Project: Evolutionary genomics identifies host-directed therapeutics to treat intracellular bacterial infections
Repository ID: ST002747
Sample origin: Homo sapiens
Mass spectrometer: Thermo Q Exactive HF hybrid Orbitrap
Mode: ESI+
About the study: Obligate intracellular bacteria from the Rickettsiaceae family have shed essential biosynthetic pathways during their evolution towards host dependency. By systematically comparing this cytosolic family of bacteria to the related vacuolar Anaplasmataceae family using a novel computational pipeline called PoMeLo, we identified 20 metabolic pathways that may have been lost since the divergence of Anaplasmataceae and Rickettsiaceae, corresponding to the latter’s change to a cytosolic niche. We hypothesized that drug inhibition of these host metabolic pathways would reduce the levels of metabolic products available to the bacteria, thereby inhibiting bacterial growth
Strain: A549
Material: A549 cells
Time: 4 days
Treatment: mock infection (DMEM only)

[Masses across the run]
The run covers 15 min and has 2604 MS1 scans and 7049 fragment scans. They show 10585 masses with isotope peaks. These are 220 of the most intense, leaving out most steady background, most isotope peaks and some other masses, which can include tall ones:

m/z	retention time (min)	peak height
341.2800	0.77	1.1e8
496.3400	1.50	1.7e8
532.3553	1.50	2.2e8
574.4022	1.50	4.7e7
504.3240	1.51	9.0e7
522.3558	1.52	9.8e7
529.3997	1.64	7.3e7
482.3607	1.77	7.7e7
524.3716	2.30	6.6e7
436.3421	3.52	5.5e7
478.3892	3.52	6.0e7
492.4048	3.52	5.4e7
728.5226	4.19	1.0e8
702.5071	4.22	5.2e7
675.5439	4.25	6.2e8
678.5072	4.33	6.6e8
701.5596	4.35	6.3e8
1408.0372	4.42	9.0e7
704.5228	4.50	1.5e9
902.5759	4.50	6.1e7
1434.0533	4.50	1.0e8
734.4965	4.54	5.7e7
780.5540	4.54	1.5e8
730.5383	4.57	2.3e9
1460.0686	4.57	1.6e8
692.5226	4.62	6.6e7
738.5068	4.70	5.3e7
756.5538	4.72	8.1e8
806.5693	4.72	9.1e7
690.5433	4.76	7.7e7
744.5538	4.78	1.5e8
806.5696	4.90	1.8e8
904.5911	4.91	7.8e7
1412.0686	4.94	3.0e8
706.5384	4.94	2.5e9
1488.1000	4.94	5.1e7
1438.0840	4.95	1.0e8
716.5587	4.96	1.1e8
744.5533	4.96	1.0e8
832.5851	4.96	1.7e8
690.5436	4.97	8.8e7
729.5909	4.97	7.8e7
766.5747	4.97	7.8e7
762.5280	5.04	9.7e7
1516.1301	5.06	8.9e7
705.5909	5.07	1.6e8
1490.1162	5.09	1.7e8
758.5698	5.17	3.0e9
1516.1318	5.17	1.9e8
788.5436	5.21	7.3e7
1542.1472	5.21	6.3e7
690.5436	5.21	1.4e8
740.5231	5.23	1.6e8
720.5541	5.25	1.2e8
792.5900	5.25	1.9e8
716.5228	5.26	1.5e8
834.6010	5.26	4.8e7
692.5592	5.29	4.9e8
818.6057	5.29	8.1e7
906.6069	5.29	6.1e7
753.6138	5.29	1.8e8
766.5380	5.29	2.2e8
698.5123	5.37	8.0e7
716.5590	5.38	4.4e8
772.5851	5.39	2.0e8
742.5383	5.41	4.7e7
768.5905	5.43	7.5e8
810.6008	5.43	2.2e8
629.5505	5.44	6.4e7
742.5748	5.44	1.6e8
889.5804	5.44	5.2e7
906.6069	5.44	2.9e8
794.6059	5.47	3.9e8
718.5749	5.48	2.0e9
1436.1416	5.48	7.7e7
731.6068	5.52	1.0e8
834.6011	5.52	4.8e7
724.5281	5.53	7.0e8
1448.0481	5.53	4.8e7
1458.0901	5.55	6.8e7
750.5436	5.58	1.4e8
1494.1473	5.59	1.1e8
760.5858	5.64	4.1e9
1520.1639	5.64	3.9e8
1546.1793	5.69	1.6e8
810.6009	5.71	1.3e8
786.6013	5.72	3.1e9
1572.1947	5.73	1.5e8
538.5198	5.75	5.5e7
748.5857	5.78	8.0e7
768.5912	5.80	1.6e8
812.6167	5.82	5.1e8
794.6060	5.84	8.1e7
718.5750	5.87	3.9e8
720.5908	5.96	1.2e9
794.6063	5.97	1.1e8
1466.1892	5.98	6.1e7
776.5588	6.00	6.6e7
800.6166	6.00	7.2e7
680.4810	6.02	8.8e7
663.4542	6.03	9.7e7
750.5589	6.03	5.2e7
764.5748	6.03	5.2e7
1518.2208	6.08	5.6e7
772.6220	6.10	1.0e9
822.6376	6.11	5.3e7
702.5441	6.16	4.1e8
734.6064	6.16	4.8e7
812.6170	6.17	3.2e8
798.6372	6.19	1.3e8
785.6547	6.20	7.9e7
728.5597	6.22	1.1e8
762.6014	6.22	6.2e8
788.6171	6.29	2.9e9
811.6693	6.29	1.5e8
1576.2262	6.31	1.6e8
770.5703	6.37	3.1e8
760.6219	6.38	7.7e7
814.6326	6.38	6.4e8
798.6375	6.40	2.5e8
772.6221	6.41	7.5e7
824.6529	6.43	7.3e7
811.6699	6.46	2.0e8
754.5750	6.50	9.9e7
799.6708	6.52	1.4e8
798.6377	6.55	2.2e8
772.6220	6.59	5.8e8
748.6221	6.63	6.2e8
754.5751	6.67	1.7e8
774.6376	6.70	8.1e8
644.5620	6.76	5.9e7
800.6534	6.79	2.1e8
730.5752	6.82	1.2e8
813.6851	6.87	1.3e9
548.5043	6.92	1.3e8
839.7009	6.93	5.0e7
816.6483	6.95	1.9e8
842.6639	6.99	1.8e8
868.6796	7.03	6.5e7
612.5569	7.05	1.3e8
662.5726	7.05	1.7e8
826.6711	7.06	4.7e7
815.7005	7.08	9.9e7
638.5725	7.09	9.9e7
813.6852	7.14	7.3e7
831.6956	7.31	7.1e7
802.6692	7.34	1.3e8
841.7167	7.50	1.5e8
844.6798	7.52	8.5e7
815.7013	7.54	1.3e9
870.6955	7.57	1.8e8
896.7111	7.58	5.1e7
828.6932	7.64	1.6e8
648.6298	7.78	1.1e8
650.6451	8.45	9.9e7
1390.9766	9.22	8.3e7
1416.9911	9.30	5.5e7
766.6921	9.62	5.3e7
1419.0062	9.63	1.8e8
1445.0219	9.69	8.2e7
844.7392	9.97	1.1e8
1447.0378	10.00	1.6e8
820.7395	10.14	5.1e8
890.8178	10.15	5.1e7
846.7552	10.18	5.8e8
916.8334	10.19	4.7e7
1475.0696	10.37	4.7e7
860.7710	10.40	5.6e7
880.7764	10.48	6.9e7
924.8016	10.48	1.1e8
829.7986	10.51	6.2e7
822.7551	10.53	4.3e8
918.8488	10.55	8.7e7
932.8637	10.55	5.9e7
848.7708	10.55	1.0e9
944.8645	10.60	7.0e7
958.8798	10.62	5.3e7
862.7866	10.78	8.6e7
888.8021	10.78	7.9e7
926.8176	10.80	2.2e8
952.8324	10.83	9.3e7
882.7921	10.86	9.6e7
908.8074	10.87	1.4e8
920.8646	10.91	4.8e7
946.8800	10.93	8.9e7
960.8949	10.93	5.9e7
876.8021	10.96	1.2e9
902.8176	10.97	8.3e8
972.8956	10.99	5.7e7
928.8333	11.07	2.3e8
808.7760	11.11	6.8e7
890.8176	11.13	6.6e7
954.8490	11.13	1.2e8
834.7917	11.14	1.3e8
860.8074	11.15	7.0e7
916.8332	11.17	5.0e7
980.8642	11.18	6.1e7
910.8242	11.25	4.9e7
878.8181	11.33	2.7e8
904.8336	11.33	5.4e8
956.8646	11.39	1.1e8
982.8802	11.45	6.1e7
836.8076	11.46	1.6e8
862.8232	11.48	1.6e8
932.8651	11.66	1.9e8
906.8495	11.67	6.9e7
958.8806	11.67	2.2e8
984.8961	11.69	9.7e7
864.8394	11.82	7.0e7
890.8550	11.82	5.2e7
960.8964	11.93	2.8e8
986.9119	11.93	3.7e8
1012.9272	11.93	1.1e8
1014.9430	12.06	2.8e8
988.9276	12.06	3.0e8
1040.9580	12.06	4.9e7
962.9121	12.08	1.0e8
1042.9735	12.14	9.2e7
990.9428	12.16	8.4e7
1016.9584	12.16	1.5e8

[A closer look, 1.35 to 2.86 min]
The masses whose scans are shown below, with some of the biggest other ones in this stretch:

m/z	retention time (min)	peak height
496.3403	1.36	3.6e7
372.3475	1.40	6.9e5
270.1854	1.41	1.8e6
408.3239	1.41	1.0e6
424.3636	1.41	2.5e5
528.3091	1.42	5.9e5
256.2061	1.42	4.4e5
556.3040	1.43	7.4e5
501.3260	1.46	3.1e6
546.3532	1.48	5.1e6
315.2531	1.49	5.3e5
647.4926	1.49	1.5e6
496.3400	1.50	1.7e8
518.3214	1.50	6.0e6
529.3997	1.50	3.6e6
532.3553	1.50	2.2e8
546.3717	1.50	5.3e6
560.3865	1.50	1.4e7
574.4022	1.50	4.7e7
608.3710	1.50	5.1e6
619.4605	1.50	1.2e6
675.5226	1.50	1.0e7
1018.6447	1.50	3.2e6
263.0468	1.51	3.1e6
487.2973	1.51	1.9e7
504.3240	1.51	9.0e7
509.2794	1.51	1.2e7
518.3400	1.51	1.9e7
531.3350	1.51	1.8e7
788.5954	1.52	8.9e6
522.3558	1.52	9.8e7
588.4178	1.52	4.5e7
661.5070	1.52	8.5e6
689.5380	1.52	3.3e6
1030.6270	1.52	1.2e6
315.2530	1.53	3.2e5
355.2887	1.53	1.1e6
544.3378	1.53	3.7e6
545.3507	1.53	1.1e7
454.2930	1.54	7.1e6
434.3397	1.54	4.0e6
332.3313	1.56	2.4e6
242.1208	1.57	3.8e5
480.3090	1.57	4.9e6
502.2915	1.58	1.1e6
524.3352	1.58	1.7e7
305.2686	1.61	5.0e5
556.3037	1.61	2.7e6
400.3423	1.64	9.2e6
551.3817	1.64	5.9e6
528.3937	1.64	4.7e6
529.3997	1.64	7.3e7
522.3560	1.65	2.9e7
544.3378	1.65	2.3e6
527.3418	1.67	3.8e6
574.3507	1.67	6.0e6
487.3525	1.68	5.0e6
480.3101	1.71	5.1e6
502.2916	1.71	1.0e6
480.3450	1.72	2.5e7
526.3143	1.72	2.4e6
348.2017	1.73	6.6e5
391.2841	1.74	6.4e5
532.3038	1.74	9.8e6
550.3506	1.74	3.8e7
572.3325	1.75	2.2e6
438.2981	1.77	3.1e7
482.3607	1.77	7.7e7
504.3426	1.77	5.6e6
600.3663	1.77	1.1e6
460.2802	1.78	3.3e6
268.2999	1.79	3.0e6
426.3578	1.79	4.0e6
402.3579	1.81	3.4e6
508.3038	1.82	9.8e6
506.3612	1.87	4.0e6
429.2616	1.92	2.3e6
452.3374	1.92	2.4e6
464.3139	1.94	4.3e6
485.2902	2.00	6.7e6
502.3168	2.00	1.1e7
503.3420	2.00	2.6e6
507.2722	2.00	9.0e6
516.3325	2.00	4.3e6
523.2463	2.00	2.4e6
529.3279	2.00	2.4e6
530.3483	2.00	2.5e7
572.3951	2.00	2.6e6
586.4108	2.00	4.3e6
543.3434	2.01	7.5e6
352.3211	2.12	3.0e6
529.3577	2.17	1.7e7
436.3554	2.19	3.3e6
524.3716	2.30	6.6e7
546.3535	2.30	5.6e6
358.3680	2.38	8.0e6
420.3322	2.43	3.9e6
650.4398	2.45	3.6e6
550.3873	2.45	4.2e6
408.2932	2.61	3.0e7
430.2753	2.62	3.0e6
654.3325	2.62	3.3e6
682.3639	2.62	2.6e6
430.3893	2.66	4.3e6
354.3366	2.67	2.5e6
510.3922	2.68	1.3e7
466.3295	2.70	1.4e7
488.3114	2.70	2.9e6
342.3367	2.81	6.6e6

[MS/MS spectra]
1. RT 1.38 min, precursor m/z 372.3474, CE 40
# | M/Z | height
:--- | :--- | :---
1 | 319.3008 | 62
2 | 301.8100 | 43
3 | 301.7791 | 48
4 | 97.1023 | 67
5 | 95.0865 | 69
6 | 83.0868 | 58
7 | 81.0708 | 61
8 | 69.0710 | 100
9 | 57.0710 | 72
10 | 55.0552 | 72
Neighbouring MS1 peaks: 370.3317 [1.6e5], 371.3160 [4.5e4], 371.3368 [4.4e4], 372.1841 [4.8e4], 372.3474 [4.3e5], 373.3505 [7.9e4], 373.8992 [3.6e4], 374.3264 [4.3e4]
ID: Composition C22H46NO3+; not identified further.
Peak assignments: 55.0552 C4H7+; 57.0710 C4H9+; 69.0710 C5H9+; 81.0708 C6H9+; 83.0868 C6H11+; 95.0865 C7H11+; 97.1023 C7H13+; 319.3008 C22H39O+ loss of 2 H2O + NH3

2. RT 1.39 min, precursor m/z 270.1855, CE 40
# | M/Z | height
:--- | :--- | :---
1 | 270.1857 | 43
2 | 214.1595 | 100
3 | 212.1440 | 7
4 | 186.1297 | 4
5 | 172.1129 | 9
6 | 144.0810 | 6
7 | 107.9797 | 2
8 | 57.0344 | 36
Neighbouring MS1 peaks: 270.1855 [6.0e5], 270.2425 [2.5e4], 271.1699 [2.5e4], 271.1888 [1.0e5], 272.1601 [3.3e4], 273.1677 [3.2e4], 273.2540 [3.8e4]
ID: C18H24NO+; most likely C18H23NO as [M+H]+. No structure assigned.
Peak assignments: 57.0344 C3H5O+; 144.0810 C10H10N+; 172.1129 C12H14N+ loss of C6H10O; 186.1297 C13H16N+ loss of C5H8O; 212.1440 C15H18N+ loss of C3H6O; 214.1595 C15H20N+ loss of C3H4O; 270.1857 C18H24NO+ precursor

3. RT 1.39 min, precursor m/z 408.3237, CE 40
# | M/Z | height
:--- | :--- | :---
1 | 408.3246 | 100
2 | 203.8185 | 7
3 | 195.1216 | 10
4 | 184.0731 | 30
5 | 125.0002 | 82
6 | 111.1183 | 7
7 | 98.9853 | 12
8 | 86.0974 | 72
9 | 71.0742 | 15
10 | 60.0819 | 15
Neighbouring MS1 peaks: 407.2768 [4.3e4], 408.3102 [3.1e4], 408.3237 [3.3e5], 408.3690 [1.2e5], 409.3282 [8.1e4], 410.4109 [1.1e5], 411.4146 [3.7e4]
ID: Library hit: Miltefosine; C21H47NO4P; [M]+; CCCCCCCCCCCCCCCCOP(=O)(O)OCC[N+](C)(C)C. Branching and double-bond position are not determined by this spectrum.
Peak assignments: 60.0819 C3H10N+; 86.0974 C5H12N+; 98.9853 H4O4P+; 125.0002 C2H6O4P+; 408.3246 C21H47NO4P+ precursor

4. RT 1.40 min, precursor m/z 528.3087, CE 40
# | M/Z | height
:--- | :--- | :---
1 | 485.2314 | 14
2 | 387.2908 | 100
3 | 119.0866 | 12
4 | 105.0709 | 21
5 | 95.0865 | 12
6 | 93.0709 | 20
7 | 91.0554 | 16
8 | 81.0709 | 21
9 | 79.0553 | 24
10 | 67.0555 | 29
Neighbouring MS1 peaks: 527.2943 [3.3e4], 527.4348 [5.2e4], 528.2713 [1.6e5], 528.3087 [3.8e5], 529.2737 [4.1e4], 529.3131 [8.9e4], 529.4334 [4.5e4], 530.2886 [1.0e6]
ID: lysophosphatidylethanolamine; LPE 22:5; C27H46NO7P; [M+H]+.
Peak assignments: 67.0555 C5H7+; 79.0553 C6H7+; 81.0709 C6H9+; 91.0554 C7H7+; 93.0709 C7H9+; 95.0865 C7H11+; 105.0709 C8H9+; 119.0866 C9H11+; 387.2908 C25H39O3+

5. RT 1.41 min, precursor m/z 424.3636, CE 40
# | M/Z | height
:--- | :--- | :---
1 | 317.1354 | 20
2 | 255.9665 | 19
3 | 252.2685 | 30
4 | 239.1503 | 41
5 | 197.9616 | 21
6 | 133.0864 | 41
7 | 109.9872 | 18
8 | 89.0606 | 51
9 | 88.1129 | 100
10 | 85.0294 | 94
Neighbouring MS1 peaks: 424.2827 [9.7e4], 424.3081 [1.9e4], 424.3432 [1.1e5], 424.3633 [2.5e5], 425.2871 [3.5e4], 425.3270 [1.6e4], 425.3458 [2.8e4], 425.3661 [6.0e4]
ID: Composition C22H50NO6+; not identified further. Likely class: Organooxygen compounds.
Peak assignments: 85.0294 C4H5O2+; 239.1503 C10H23O6+

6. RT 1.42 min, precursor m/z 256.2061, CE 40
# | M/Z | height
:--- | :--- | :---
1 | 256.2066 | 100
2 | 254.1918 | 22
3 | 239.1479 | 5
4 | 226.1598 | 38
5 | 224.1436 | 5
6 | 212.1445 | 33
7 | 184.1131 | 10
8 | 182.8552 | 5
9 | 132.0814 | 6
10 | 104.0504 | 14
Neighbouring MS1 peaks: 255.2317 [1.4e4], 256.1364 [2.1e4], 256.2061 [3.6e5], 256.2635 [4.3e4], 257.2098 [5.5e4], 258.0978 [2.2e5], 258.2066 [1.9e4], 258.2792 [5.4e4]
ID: Composition C18H26N+; not identified further.
Peak assignments: 104.0504 C7H6N+; 132.0814 C9H10N+; 184.1131 C13H14N+ loss of C5H12; 212.1445 C15H18N+ loss of C3H8; 226.1598 C16H20N+ loss of C2H6; 256.2066 C18H26N+ precursor

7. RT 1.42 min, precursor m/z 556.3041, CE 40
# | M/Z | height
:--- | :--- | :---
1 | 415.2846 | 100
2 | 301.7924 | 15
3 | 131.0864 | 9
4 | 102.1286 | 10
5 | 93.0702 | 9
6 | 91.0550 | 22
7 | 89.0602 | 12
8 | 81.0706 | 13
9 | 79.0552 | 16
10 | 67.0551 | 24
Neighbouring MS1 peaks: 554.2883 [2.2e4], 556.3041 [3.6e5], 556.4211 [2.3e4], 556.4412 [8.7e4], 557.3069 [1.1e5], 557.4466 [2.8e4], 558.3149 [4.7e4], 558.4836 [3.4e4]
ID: Ion formula probably C28H47NO8P+. A better scan would help confirm this.

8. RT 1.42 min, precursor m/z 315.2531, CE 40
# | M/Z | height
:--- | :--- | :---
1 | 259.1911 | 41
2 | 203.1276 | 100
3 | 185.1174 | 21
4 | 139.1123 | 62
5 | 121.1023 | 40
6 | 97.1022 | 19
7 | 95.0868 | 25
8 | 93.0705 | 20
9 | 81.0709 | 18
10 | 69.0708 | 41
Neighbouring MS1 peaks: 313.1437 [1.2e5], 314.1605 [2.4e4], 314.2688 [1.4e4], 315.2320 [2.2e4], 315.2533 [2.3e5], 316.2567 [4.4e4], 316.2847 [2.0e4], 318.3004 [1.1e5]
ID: [M+H]+ of C18H34O4, probably Dibutyl sebacate, CCCCOC(=O)CCCCCCCCC(=O)OCCCC. Likely class: Fatty Acyls.
Chance of each structure for C18H34O4 [M+H]+: Dibutyl sebacate, CCCCOC(=O)CCCCCCCCC(=O)OCCCC (88%); not listed (12%)
Peak assignments: 69.0708 C5H9+; 81.0709 C6H9+; 93.0705 C7H9+; 95.0868 C7H11+; 97.1022 C7H13+; 121.1023 C9H13+; 139.1123 C9H15O+

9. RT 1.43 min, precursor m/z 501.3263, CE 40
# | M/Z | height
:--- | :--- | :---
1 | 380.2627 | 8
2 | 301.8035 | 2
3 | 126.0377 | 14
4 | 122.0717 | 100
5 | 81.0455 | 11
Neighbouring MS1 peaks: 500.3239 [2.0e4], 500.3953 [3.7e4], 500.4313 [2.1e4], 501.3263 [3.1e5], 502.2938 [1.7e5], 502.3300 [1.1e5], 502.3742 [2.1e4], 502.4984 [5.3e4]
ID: By mass alone: 122.0717 C6H8N3+, 81.0455 C4H5N2+. No confident formula. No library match.

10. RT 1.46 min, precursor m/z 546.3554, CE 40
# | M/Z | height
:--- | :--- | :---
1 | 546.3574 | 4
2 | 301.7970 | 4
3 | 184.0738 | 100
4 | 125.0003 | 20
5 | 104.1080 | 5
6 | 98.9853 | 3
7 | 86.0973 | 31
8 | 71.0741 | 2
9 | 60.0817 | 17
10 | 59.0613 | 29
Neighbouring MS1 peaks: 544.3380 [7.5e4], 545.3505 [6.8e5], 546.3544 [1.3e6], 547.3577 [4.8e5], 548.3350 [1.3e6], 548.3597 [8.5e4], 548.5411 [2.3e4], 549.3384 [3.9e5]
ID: [M+H]+ of LPC 20:3, C28H52NO7P (rule-based lipid annotation).
Peak assignments: 60.0817 C3H10N+; 86.0973 C5H12N+; 104.1080 C5H14NO+; 125.0003 C2H6O4P+; 184.0738 C5H15NO4P+; 546.3574 C28H53NO7P+ precursor

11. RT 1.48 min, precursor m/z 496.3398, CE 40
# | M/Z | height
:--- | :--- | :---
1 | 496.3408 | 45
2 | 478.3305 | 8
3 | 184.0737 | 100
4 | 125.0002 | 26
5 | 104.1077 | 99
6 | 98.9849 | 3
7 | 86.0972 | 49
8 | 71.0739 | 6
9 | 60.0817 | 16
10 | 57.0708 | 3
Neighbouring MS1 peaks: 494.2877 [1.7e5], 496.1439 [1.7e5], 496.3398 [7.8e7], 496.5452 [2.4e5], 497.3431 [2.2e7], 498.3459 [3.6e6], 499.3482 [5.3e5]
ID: lysophosphatidylcholine; LPC 16:0; C24H50NO7P; [M+H]+. Branching and the place of the chain on the backbone are not determined.
Peak assignments: 60.0817 C3H10N+; 86.0972 C5H12N+; 104.1077 C5H14NO+; 125.0002 C2H6O4P+; 184.0737 C5H15NO4P+; 496.3408 C24H51NO7P+ precursor

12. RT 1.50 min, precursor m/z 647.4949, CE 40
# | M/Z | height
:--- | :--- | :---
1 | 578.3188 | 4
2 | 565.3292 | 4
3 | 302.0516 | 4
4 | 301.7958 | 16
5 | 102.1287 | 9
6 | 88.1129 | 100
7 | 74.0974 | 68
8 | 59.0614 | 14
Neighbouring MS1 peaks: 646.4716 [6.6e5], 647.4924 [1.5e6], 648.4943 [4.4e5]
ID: By mass alone: 102.1287 C6H16N+, 88.1129 C5H14N+, 74.0974 C4H12N+. No confident formula. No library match.

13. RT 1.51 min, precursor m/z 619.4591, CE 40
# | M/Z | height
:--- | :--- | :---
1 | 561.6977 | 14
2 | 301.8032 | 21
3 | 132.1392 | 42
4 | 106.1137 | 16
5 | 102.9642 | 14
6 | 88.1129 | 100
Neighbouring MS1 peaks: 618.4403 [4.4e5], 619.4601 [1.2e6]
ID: By mass alone: 132.1392 C7H18NO+, 88.1129 C5H14N+. No confident formula. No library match.

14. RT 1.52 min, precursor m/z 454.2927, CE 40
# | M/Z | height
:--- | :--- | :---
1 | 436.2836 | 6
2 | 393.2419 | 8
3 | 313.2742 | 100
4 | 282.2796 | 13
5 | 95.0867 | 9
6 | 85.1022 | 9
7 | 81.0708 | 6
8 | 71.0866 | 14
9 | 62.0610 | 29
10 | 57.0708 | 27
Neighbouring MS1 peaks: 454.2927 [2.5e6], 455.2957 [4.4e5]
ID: lysophosphatidylethanolamine; LPE 16:0; C21H44NO7P; [M+H]+. The spectrum gives chain length, not branching or attachment site.
Peak assignments: 57.0708 C4H9+; 62.0610 C2H8NO+; 71.0866 C5H11+; 81.0708 C6H9+; 85.1022 C6H13+; 95.0867 C7H11+; 393.2419 C19H38O6P+ loss of C2H7NO

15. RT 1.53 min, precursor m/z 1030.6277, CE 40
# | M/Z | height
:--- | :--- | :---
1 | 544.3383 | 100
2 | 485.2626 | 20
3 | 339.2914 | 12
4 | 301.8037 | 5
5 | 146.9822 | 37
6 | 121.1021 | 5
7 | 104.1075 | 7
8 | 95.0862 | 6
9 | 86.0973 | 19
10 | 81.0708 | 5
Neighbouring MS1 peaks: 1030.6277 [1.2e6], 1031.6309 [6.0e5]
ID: By mass alone: 121.1021 C9H13+, 104.1075 C5H14NO+, 95.0862 C7H11+, 86.0973 C5H12N+, 81.0708 C6H9+. Commonly read as 86.0973 (leucine or isoleucine immonium), though other structures fit. No confident formula. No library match.

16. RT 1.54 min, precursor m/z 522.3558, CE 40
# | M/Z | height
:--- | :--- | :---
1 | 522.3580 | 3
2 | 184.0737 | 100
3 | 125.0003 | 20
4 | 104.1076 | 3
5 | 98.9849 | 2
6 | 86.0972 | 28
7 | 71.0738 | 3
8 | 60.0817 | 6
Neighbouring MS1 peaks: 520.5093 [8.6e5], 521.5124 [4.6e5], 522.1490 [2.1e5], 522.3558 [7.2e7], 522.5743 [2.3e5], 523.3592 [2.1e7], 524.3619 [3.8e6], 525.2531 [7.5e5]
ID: Level 3: LPC 18:1 | C26H52NO7P | [M+H]+. Double-bond position and branching are not determined.
Peak assignments: 60.0817 C3H10N+; 86.0972 C5H12N+; 125.0003 C2H6O4P+; 184.0737 C5H15NO4P+; 522.3580 C26H53NO7P+ precursor

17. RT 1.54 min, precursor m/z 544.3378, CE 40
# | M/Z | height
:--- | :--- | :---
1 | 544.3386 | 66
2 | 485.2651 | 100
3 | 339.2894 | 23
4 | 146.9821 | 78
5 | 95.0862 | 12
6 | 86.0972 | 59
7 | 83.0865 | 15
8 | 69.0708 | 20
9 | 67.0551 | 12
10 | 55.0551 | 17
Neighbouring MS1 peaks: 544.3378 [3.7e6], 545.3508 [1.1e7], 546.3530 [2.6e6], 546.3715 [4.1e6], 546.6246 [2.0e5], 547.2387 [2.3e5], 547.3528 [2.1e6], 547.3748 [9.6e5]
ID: Appears at about the same time as scan 16, and the two masses fit one molecule, C26H52NO7P, as [M+H]+ there and [M+Na]+ here. That would make the ion C26H52NNaO7P+.
Peak assignments: 55.0551 C4H7+; 67.0551 C5H7+; 69.0708 C5H9+; 83.0865 C6H11+; 86.0972 C5H12N+; 95.0862 C7H11+; 146.9821 C2H5NaO4P+; 339.2894 C19H40NaO3+; 544.3386 C26H52NNaO7P+ precursor

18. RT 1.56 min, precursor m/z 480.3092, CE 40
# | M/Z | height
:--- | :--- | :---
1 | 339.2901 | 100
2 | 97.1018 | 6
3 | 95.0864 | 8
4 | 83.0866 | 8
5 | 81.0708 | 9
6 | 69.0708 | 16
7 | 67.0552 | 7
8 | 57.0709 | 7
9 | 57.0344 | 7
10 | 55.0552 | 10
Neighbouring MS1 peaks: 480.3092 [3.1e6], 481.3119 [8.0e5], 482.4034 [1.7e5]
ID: Fragments are those of a lysophosphatidylethanolamine. Mass fits LPE 18:1, C23H46NO7P, as [M+H]+. The chain is known only by its carbons and double bonds.
Peak assignments: 55.0552 C4H7+; 57.0344 C3H5O+; 57.0709 C4H9+; 67.0552 C5H7+; 69.0708 C5H9+; 81.0708 C6H9+; 83.0866 C6H11+; 95.0864 C7H11+; 97.1018 C7H13+

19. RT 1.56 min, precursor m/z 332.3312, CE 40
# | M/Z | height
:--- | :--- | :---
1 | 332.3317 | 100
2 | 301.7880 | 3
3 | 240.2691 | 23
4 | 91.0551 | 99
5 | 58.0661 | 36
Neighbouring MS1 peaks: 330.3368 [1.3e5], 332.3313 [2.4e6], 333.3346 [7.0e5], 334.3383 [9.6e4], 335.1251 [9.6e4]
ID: Benzyl-dimethyl-tetradecylammonium, CCCCCCCCCCCCCC[N+](C)(C)Cc1ccccc1 or a close isomer (C23H42N, [M]+).
Peak assignments: 58.0661 C3H8N+; 91.0551 C7H7+; 332.3317 C23H42N+ precursor

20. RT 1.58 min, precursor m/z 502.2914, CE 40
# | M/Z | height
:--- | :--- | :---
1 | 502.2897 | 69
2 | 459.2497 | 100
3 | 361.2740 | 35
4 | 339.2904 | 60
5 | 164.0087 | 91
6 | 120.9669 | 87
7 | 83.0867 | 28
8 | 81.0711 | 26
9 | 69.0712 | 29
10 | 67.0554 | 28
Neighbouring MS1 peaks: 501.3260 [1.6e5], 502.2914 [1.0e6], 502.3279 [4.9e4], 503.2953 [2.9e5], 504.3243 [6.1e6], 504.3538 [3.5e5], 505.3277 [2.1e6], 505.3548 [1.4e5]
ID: Appears at about the same time as scan 18, and together they fit one molecule, C23H46NO7P, as [M+H]+ there and [M+Na]+ here. Without that clue: Fragments are those of a lysophosphatidylethanolamine. Mass fits LPE 20:4, C25H44NO7P, as [M+H]+.
Peak assignments: 67.0554 C5H7+; 69.0712 C5H9+; 81.0711 C6H9+; 83.0867 C6H11+

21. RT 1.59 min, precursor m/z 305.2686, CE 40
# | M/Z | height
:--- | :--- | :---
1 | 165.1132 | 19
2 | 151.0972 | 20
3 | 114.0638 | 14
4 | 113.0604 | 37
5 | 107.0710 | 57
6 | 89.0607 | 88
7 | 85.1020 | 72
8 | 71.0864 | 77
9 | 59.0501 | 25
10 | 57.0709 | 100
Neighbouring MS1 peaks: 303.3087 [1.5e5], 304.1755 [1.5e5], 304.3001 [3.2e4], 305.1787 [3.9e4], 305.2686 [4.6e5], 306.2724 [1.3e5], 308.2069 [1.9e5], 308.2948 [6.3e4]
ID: C17H37O4+; most likely C17H36O4 as [M+H]+. No structure assigned.
Chance of each structure for C17H36O4 [M+H]+: 2-[2-(2-undecoxyethoxy)ethoxy]ethanol, CCCCCCCCCCCOCCOCCOCCO (17%); 2-[2-[2-(8-methyldecoxy)ethoxy]ethoxy]ethanol, CCC(C)CCCCCCCOCCOCCOCCO (13%); not listed (70%)
Peak assignments: 57.0709 C4H9+; 59.0501 C3H7O+; 71.0864 C5H11+; 85.1020 C6H13+; 107.0710 C4H11O3+; 113.0604 C6H9O2+; 151.0972 C6H15O4+; 165.1132 C7H17O4+

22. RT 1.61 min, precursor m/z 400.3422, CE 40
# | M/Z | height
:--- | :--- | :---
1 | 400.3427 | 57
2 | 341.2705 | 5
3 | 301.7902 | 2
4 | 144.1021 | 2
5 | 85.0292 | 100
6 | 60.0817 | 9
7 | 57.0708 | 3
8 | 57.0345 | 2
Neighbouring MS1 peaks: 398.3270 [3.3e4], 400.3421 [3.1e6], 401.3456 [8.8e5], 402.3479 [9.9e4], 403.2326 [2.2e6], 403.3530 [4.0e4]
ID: Composition C23H46NO4+; not identified further. Likely class: Fatty Acyls.
Peak assignments: 60.0817 C3H10N+; 85.0292 C4H5O2+; 341.2705 C20H37O4+ loss of C3H9N; 400.3427 C23H46NO4+ precursor

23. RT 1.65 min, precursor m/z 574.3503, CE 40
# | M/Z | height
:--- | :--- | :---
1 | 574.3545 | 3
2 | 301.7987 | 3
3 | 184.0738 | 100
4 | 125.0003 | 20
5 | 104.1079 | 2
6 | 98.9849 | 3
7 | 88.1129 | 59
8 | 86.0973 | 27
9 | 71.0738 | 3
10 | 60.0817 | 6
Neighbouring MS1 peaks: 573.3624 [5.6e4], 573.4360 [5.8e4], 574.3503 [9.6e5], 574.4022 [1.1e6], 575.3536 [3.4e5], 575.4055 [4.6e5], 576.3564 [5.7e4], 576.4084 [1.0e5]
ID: Ion formula probably C29H53NO8P+. The spectrum may be mixed.
Peak assignments: 60.0817 C3H10N+; 86.0973 C5H12N+; 88.1129 C5H14N+; 125.0003 C2H6O4P+; 184.0738 C5H15NO4P+; 574.3545 C29H53NO8P+ precursor

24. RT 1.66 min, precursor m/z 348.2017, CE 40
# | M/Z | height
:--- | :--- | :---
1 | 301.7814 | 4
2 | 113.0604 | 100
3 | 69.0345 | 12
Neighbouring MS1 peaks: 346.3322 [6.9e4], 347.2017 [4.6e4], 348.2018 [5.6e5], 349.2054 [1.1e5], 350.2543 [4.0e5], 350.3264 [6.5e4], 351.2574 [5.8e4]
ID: [M+NH4]+ of C16H26O7; a weak lead is Tetraethylene glycol dimethacrylate, C=C(C)C(=O)OCCOCCOCCOCCOC(=O)C(=C)C or something close to it.
Chance of each structure for C16H26O7 [M+NH4]+: Tetraethylene glycol dimethacrylate, C=C(C)C(=O)OCCOCCOCCOCCOC(=O)C(=C)C (33%); C=C(C)C(=O)OCCOCC(OCC)OCCOC(=O)C(=C)C (4%); not listed (63%)
Peak assignments: 69.0345 C4H5O+; 113.0604 C6H9O2+

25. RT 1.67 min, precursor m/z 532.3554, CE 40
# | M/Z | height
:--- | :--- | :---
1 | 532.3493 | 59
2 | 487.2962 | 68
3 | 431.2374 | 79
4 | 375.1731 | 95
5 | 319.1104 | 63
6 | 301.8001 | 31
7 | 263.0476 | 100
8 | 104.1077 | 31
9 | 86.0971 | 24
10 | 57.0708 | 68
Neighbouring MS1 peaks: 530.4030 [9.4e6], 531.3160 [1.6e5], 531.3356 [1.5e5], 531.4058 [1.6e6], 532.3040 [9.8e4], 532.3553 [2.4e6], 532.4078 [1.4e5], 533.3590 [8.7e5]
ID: By mass alone: 104.1077 C5H14NO+, 86.0971 C5H12N+. Commonly read as 104.1077 (choline), though other structures fit. No confident formula. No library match.

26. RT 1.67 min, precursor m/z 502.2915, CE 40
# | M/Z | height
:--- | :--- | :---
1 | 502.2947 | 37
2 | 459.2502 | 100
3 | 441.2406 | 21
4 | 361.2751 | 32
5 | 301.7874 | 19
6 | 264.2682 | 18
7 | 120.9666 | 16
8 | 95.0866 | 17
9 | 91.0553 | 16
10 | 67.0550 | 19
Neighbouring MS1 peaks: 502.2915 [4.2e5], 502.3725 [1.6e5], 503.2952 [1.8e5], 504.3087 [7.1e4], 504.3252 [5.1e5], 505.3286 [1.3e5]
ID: A weak lead: LPE 18:1, C23H46NO7P, [M+Na]+.
Peak assignments: 67.0550 C5H7+; 91.0553 C7H7+; 95.0866 C7H11+; 264.2682 C16H35NNa+; 441.2406 C21H39NaO6P+ loss of C2H7NO; 459.2502 C21H41NaO7P+ loss of C2H5N; 502.2947 C23H46NNaO7P+ precursor

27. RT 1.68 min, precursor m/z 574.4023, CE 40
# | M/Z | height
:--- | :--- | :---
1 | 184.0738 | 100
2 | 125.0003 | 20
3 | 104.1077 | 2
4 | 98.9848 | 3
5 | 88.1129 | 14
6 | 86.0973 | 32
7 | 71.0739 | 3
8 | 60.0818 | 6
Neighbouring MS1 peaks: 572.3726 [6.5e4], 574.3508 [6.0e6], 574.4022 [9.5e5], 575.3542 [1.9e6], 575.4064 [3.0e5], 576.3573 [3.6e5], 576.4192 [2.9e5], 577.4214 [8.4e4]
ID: Tentative formulas, best first: C34H57NO4P+, score 0.54. Top candidate: [M+H]+ of C34H56NO4P. If C34H57NO4P+: assigned product ions: 184.0738 C5H15NO4P+, 125.0003 C2H6O4P+, 88.1129 C5H14N+, 86.0973 C5H12N+, 60.0818 C3H10N+. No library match. The spectrum may be mixed.

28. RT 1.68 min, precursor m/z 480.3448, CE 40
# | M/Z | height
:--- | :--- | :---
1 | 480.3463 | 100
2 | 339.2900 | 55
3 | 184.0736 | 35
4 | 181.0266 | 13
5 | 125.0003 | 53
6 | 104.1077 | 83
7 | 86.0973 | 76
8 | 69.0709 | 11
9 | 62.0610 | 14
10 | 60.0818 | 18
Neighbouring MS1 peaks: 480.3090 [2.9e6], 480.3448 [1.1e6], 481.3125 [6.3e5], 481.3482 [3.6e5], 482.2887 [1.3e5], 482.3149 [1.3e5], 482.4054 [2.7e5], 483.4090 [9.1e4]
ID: Probably LPC O-16:1, C24H50NO6P, as [M+H]+. The spectrum may be mixed.
Peak assignments: 60.0818 C3H10N+; 62.0610 C2H8NO+; 69.0709 C5H9+; 86.0973 C5H12N+; 104.1077 C5H14NO+; 125.0003 C2H6O4P+; 181.0266 C5H10O5P+; 184.0736 C5H15NO4P+; 480.3463 C24H51NO6P+ precursor

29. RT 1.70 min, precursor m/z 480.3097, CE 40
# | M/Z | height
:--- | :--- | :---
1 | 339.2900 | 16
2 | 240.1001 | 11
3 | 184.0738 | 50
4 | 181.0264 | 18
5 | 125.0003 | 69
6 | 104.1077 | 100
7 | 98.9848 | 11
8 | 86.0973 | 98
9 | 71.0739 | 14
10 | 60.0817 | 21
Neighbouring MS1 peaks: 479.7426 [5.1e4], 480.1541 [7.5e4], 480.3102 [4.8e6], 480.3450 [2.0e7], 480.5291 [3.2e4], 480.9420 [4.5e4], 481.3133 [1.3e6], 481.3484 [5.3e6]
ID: Elutes with scan 26, and together they fit one molecule, C23H46NO7P, as [M+Na]+ there and [M+H]+ here. The ion is then C23H47NO7P+.
Peak assignments: 60.0817 C3H10N+; 86.0973 C5H12N+; 98.9848 H4O4P+; 104.1077 C5H14NO+; 125.0003 C2H6O4P+; 181.0264 C5H10O5P+; 184.0738 C5H15NO4P+

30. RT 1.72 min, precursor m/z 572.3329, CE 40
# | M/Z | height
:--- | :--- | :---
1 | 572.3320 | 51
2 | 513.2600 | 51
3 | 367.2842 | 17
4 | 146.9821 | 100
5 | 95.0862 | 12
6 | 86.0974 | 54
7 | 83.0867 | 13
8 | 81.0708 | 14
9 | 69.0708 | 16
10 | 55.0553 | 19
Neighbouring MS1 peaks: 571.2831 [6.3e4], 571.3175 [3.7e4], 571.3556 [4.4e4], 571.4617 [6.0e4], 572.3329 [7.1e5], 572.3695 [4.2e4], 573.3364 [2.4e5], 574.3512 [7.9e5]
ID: By mass alone: 95.0862 C7H11+, 86.0974 C5H12N+, 81.0708 C6H9+, 69.0708 C5H9+. No confident formula. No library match.

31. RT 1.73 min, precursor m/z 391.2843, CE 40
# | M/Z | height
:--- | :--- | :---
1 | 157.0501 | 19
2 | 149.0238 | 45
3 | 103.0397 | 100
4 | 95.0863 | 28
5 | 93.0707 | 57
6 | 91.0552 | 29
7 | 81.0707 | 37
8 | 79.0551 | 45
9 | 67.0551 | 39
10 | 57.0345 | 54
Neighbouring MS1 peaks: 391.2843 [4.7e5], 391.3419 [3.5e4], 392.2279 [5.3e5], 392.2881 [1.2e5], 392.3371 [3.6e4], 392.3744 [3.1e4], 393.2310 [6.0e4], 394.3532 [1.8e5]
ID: Composition C24H39O4+; not identified further.
Peak assignments: 57.0345 C3H5O+; 67.0551 C5H7+; 79.0551 C6H7+; 81.0707 C6H9+; 91.0552 C7H7+; 93.0707 C7H9+; 95.0863 C7H11+; 103.0397 C4H7O3+; 149.0238 C8H5O3+; 157.0501 C7H9O4+

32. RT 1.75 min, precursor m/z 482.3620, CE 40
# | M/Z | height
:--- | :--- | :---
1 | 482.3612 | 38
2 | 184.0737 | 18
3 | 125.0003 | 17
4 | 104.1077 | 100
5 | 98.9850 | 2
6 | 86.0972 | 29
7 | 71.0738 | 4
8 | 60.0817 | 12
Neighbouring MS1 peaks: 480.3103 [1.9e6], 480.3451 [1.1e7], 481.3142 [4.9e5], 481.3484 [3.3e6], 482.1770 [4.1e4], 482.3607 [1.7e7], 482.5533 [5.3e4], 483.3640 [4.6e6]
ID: Lipid LPC O-16:0 (C24H52NO6P, [M+H]+), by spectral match.
Peak assignments: 60.0817 C3H10N+; 86.0972 C5H12N+; 104.1077 C5H14NO+; 125.0003 C2H6O4P+; 184.0737 C5H15NO4P+; 482.3612 C24H53NO6P+ precursor

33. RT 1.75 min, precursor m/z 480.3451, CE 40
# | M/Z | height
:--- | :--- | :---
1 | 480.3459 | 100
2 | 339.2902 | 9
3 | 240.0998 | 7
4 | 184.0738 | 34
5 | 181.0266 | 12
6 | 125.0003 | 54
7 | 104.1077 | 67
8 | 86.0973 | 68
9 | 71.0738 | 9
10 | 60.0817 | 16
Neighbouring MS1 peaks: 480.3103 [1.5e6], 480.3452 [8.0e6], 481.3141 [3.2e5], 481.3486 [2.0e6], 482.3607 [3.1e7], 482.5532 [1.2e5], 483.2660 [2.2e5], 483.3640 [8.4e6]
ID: C24H51NO6P+; most likely C24H50NO6P as [M+H]+. No structure assigned. Likely class: Glycerophospholipids.
Peak assignments: 60.0817 C3H10N+; 86.0973 C5H12N+; 104.1077 C5H14NO+; 125.0003 C2H6O4P+; 181.0266 C5H10O5P+; 184.0738 C5H15NO4P+; 480.3459 C24H51NO6P+ precursor

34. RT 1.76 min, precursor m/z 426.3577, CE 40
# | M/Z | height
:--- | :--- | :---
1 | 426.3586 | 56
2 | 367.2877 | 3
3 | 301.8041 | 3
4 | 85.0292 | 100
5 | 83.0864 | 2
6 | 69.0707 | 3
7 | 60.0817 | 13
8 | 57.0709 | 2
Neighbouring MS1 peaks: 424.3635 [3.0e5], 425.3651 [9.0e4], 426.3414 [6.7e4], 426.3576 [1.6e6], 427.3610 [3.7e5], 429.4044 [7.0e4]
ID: Composition C25H48NO4+; not identified further. Likely class: Fatty Acyls.
Peak assignments: 60.0817 C3H10N+; 85.0292 C4H5O2+; 426.3586 C25H48NO4+ precursor

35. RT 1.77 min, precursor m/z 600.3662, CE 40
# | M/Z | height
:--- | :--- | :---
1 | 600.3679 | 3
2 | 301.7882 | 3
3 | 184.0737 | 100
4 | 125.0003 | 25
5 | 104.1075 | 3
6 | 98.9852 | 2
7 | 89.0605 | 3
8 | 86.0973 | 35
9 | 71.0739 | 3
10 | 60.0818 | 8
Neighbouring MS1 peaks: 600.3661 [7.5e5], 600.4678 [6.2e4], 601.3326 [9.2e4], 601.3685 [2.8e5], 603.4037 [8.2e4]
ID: Ion formula probably C31H55NO8P+.
Peak assignments: 60.0818 C3H10N+; 86.0973 C5H12N+; 125.0003 C2H6O4P+; 184.0737 C5H15NO4P+; 600.3679 C31H55NO8P+ precursor

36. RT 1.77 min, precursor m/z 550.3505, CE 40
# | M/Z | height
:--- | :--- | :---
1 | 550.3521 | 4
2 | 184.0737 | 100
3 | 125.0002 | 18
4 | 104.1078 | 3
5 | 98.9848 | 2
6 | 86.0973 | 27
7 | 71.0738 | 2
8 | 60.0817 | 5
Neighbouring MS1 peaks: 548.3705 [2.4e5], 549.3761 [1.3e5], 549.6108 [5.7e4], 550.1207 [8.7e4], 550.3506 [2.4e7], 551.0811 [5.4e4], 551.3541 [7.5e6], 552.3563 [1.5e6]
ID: Composition C27H53NO8P+; not identified further.
Peak assignments: 60.0817 C3H10N+; 86.0973 C5H12N+; 125.0002 C2H6O4P+; 184.0737 C5H15NO4P+; 550.3521 C27H53NO8P+ precursor

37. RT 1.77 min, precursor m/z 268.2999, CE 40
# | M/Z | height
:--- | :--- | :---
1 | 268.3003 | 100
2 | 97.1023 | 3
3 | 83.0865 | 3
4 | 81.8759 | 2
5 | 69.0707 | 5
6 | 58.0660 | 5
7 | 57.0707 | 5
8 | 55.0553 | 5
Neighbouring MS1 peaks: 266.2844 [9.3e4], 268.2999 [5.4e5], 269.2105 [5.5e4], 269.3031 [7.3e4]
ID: Composition C18H38N+; not identified further.
Chance of each structure for C18H37N [M+H]+: N,N-dimethylhexadec-4-en-1-amine, CCCCCCCCCCCC=CCCCN(C)C (13%); not listed (87%)
Peak assignments: 55.0553 C4H7+; 57.0707 C4H9+; 58.0660 C3H8N+; 69.0707 C5H9+; 83.0865 C6H11+; 97.1023 C7H13+; 268.3003 C18H38N+ precursor

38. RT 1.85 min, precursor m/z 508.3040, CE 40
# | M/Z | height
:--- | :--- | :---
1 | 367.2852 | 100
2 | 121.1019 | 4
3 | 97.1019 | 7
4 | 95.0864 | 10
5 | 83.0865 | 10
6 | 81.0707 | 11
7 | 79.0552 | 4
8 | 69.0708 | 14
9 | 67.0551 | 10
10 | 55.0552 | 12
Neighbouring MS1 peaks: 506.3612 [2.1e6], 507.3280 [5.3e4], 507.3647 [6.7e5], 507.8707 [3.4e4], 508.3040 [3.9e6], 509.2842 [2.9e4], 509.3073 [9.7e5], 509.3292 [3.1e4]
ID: Composition C24H47NO8P+; not identified further.

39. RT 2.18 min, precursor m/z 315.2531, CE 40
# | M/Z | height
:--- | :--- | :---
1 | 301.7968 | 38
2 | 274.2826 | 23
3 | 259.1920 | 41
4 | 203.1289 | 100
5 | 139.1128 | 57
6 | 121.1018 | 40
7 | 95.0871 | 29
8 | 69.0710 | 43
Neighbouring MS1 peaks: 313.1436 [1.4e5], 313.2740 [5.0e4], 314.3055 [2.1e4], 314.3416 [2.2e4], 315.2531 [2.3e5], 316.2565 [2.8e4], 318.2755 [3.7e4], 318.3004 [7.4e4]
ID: Tentatively Dibutyl sebacate, CCCCOC(=O)CCCCCCCCC(=O)OCCCC (C18H34O4, [M+H]+).
Chance of each structure for C18H34O4 [M+H]+: Dibutyl sebacate, CCCCOC(=O)CCCCCCCCC(=O)OCCCC (66%); 1-O-butyl 10-O-(2-methylpropyl) decanedioate, CCCCOC(=O)CCCCCCCCC(=O)OCC(C)C (4%); not listed (30%)
Peak assignments: 69.0710 C5H9+; 95.0871 C7H11+; 121.1018 C9H13+; 139.1128 C9H15O+; 203.1289 C10H19O4+; 259.1920 C14H27O4+ loss of C4H8

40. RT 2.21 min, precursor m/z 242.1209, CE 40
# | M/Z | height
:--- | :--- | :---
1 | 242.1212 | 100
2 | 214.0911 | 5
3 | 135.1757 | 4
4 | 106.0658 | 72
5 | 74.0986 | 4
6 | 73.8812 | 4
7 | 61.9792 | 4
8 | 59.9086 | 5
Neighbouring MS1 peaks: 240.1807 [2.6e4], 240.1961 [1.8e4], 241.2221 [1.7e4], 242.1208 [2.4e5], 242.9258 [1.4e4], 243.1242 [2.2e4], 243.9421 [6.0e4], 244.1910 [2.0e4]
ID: C12H20NO2S+; most likely C12H19NO2S as [M+H]+. No structure assigned. A better scan would help confirm this.
Peak assignments: 106.0658 C7H8N+; 214.0911 C10H16NO2S+ loss of C2H4; 242.1212 C12H20NO2S+ precursor

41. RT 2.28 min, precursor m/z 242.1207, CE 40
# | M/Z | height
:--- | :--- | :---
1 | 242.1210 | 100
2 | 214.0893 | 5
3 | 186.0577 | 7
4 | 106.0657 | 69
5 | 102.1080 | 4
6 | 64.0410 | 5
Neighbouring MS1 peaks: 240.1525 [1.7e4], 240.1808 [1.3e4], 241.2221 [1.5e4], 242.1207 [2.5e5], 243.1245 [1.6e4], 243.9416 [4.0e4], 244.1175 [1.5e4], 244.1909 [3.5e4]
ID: By mass alone: 106.0657 C7H8N+. Tentative formulas, best first: C12H20NO2S+, score 0.13. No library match.

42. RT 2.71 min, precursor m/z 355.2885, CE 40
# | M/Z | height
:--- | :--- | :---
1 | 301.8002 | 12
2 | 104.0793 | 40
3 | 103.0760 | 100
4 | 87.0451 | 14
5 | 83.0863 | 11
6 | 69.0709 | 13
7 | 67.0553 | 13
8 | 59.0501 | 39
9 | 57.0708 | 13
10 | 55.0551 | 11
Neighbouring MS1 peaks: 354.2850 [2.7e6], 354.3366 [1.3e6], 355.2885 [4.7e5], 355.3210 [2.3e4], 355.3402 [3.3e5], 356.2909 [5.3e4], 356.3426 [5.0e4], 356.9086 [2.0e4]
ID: C17H40NO6+; most likely C17H36O6 as [M+NH4]+. No structure assigned. Likely class: Organooxygen compounds. The selected precursor is its M+1 isotope peak.

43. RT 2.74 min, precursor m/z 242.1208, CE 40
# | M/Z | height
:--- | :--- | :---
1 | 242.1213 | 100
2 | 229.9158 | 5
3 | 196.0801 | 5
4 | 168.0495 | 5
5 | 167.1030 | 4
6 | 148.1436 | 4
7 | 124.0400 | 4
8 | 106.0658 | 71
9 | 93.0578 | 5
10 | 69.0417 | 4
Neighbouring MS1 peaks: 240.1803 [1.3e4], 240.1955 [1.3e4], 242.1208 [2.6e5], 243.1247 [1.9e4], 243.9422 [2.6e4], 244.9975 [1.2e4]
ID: C12H20NO2S+; most likely C12H19NO2S as [M+H]+. No structure assigned. A better scan would help confirm this.
Peak assignments: 106.0658 C7H8N+; 124.0400 C6H6NO2+; 168.0495 C8H10NOS+ loss of C4H10O; 196.0801 C10H14NOS+ loss of C2H6O; 242.1213 C12H20NO2S+ precursor

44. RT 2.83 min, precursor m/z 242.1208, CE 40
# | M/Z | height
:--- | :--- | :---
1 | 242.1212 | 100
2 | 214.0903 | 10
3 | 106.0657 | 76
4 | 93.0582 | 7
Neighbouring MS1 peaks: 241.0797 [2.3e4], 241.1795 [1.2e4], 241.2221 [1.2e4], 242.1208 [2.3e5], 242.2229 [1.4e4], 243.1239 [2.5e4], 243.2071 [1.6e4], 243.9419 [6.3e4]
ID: C12H20NO2S+; most likely C12H19NO2S as [M+H]+. No structure assigned. A better scan would help confirm this.
Peak assignments: 106.0657 C7H8N+; 214.0903 C10H16NO2S+ loss of C2H4; 242.1212 C12H20NO2S+ precursor

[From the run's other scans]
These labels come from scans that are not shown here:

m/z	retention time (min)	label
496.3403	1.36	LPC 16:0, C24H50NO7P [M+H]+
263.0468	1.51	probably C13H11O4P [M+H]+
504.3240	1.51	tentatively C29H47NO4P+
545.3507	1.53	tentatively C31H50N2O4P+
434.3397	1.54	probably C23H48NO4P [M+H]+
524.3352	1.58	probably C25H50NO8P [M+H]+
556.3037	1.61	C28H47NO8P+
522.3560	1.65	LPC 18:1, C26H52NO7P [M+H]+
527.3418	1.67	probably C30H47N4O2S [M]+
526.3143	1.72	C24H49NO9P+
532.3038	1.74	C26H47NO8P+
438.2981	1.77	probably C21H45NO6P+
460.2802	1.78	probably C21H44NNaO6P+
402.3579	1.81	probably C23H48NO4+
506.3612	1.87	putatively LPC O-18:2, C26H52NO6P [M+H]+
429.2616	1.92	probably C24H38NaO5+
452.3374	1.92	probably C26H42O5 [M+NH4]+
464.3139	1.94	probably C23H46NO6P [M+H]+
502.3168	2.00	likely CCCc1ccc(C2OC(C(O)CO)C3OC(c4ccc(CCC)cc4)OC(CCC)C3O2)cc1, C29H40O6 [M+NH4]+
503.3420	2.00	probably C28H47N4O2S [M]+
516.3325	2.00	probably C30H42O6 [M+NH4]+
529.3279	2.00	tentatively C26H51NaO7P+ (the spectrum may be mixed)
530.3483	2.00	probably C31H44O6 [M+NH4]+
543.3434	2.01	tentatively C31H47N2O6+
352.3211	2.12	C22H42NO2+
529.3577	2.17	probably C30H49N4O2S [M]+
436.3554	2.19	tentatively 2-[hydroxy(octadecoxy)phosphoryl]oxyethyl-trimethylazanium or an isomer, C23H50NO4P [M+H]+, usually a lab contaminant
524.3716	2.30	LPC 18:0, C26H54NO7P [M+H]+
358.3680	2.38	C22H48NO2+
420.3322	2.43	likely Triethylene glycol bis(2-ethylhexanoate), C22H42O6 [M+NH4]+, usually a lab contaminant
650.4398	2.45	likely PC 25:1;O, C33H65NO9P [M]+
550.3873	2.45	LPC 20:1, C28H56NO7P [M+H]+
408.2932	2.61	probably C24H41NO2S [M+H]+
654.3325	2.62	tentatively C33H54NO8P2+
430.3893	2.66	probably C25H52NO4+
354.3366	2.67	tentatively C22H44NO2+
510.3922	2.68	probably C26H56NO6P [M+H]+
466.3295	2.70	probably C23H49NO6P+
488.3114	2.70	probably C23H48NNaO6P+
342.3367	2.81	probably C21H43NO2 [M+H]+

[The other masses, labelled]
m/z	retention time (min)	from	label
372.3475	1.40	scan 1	C22H46NO3+
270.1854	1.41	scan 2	probably C18H23NO [M+H]+
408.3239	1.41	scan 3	putatively Miltefosine or an isomer, C21H47NO4P [M]+
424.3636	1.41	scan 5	C22H50NO6+
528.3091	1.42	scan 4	LPE 22:5, C27H46NO7P [M+H]+
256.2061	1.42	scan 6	C18H26N+
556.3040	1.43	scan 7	tentatively C28H47NO8P+
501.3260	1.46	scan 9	unknown
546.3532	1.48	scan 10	LPC 20:3, C28H52NO7P [M+H]+
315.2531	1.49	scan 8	likely Dibutyl sebacate, C18H34O4 [M+H]+, usually a lab contaminant
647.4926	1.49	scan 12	unknown
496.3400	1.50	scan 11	LPC 16:0, C24H50NO7P [M+H]+
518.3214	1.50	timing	probably [M+Na]+ of the molecule that gives 496.3400 (LPC 16:0)
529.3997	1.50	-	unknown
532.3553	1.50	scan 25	unknown
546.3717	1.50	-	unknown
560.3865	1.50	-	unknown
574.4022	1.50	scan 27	unknown
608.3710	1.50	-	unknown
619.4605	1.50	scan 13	unknown
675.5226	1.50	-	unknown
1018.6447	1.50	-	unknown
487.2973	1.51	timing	probably [M+H]+ of the molecule that gives 504.3240 (tentatively C29H43O4P)
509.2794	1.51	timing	probably [M+Na]+ of the molecule that gives 504.3240 (tentatively C29H43O4P)
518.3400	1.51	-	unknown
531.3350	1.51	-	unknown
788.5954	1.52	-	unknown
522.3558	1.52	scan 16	LPC 18:1, C26H52NO7P [M+H]+
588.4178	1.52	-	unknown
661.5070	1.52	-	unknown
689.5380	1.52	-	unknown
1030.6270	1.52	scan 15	unknown
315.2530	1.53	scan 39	tentatively Dibutyl sebacate, C18H34O4 [M+H]+, usually a lab contaminant
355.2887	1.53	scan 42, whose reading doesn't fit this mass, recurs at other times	unknown (perhaps background, or a peak's tail)
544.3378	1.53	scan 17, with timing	probably [M+Na]+ of the molecule that gives 522.3558 (LPC 18:1)
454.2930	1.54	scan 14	LPE 16:0, C21H44NO7P [M+H]+
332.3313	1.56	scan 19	Benzyl-dimethyl-tetradecylammonium or an isomer, C23H42N [M]+, usually a lab contaminant
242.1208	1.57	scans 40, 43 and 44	probably C12H19NO2S [M+H]+
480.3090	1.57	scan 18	LPE 18:1, C23H46NO7P [M+H]+
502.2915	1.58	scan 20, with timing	LPE 20:4, C25H44NO7P [M+H]+, though it may just be [M+Na]+ of the molecule that gives 480.3090 (LPE 18:1)
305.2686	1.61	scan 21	probably C17H36O4 [M+H]+
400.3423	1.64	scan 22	C23H46NO4+
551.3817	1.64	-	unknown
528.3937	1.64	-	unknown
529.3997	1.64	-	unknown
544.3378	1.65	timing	probably [M+Na]+ of the molecule that gives 522.3560 (LPC 18:1)
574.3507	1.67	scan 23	tentatively C29H53NO8P+ (the spectrum may be mixed)
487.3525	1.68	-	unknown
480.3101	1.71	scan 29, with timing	probably [M+H]+ of the molecule that gives 502.2916 (tentatively LPE 18:1)
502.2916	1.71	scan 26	tentatively LPE 18:1, C23H46NO7P [M+Na]+
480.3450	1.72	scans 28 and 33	likely LPC O-16:1, C24H50NO6P [M+H]+ (the spectrum may be mixed)
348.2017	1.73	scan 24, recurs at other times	tentatively Tetraethylene glycol dimethacrylate or an isomer, C16H26O7 [M+NH4]+, usually a lab contaminant (perhaps background, or a peak's tail)
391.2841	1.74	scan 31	C24H39O4+
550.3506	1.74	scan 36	C27H53NO8P+
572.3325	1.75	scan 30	unknown
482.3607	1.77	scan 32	putatively LPC O-16:0, C24H52NO6P [M+H]+
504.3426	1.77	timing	probably [M+Na]+ of the molecule that gives 482.3607 (putatively LPC O-16:0)
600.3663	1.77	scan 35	tentatively C31H55NO8P+
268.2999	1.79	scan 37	C18H38N+
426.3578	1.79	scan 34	C25H48NO4+
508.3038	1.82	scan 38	probably C24H47NO8P+
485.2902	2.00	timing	probably [M+H]+ of the molecule that gives 502.3168 (C29H40O6)
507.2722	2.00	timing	probably [M+Na]+ of the molecule that gives 502.3168 (C29H40O6)
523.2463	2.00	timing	probably [M+K]+ of the molecule that gives 502.3168 (C29H40O6)
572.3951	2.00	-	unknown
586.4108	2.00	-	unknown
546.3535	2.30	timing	probably [M+Na]+ of the molecule that gives 524.3716 (LPC 18:0)
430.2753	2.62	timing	probably [M+Na]+ of the molecule that gives 408.2932 (C24H41NO2S)
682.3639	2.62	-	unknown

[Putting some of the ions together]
- At 1.50 min, 2 masses probably come from one molecule, LPC 16:0 (C24H50NO7P): 496.3400 [M+H]+ and 518.3214 [M+Na]+.
- At 1.51 min, 3 masses probably come from one molecule, C29H43O4P: 504.3240 [M+NH4]+, 487.2973 [M+H]+ and 509.2794 [M+Na]+.
- At 1.52 min, 2 masses probably come from one molecule, LPC 18:1 (C26H52NO7P): 522.3558 [M+H]+ and 544.3378 [M+Na]+.
- At 1.65 min, 2 masses probably come from one molecule, LPC 18:1 (C26H52NO7P): 522.3560 [M+H]+ and 544.3378 [M+Na]+.
- At 1.71 min, 2 masses probably come from one molecule, tentatively LPE 18:1 (C23H46NO7P): 502.2916 [M+Na]+ and 480.3101 [M+H]+.
- At 1.77 min, 2 masses probably come from one molecule, putatively LPC O-16:0 (C24H52NO6P): 482.3607 [M+H]+ and 504.3426 [M+Na]+.
- At 2.00 min, 4 masses probably come from one molecule, likely CCCc1ccc(C2OC(C(O)CO)C3OC(c4ccc(CCC)cc4)OC(CCC)C3O2)cc1 (C29H40O6): 502.3168 [M+NH4]+, 485.2902 [M+H]+, 507.2722 [M+Na]+ and 523.2463 [M+K]+.
- At 2.30 min, 2 masses probably come from one molecule, LPC 18:0 (C26H54NO7P): 524.3716 [M+H]+ and 546.3535 [M+Na]+.
- At 2.61 min, 2 masses probably come from one molecule, C24H41NO2S: 408.2932 [M+H]+ and 430.2753 [M+Na]+.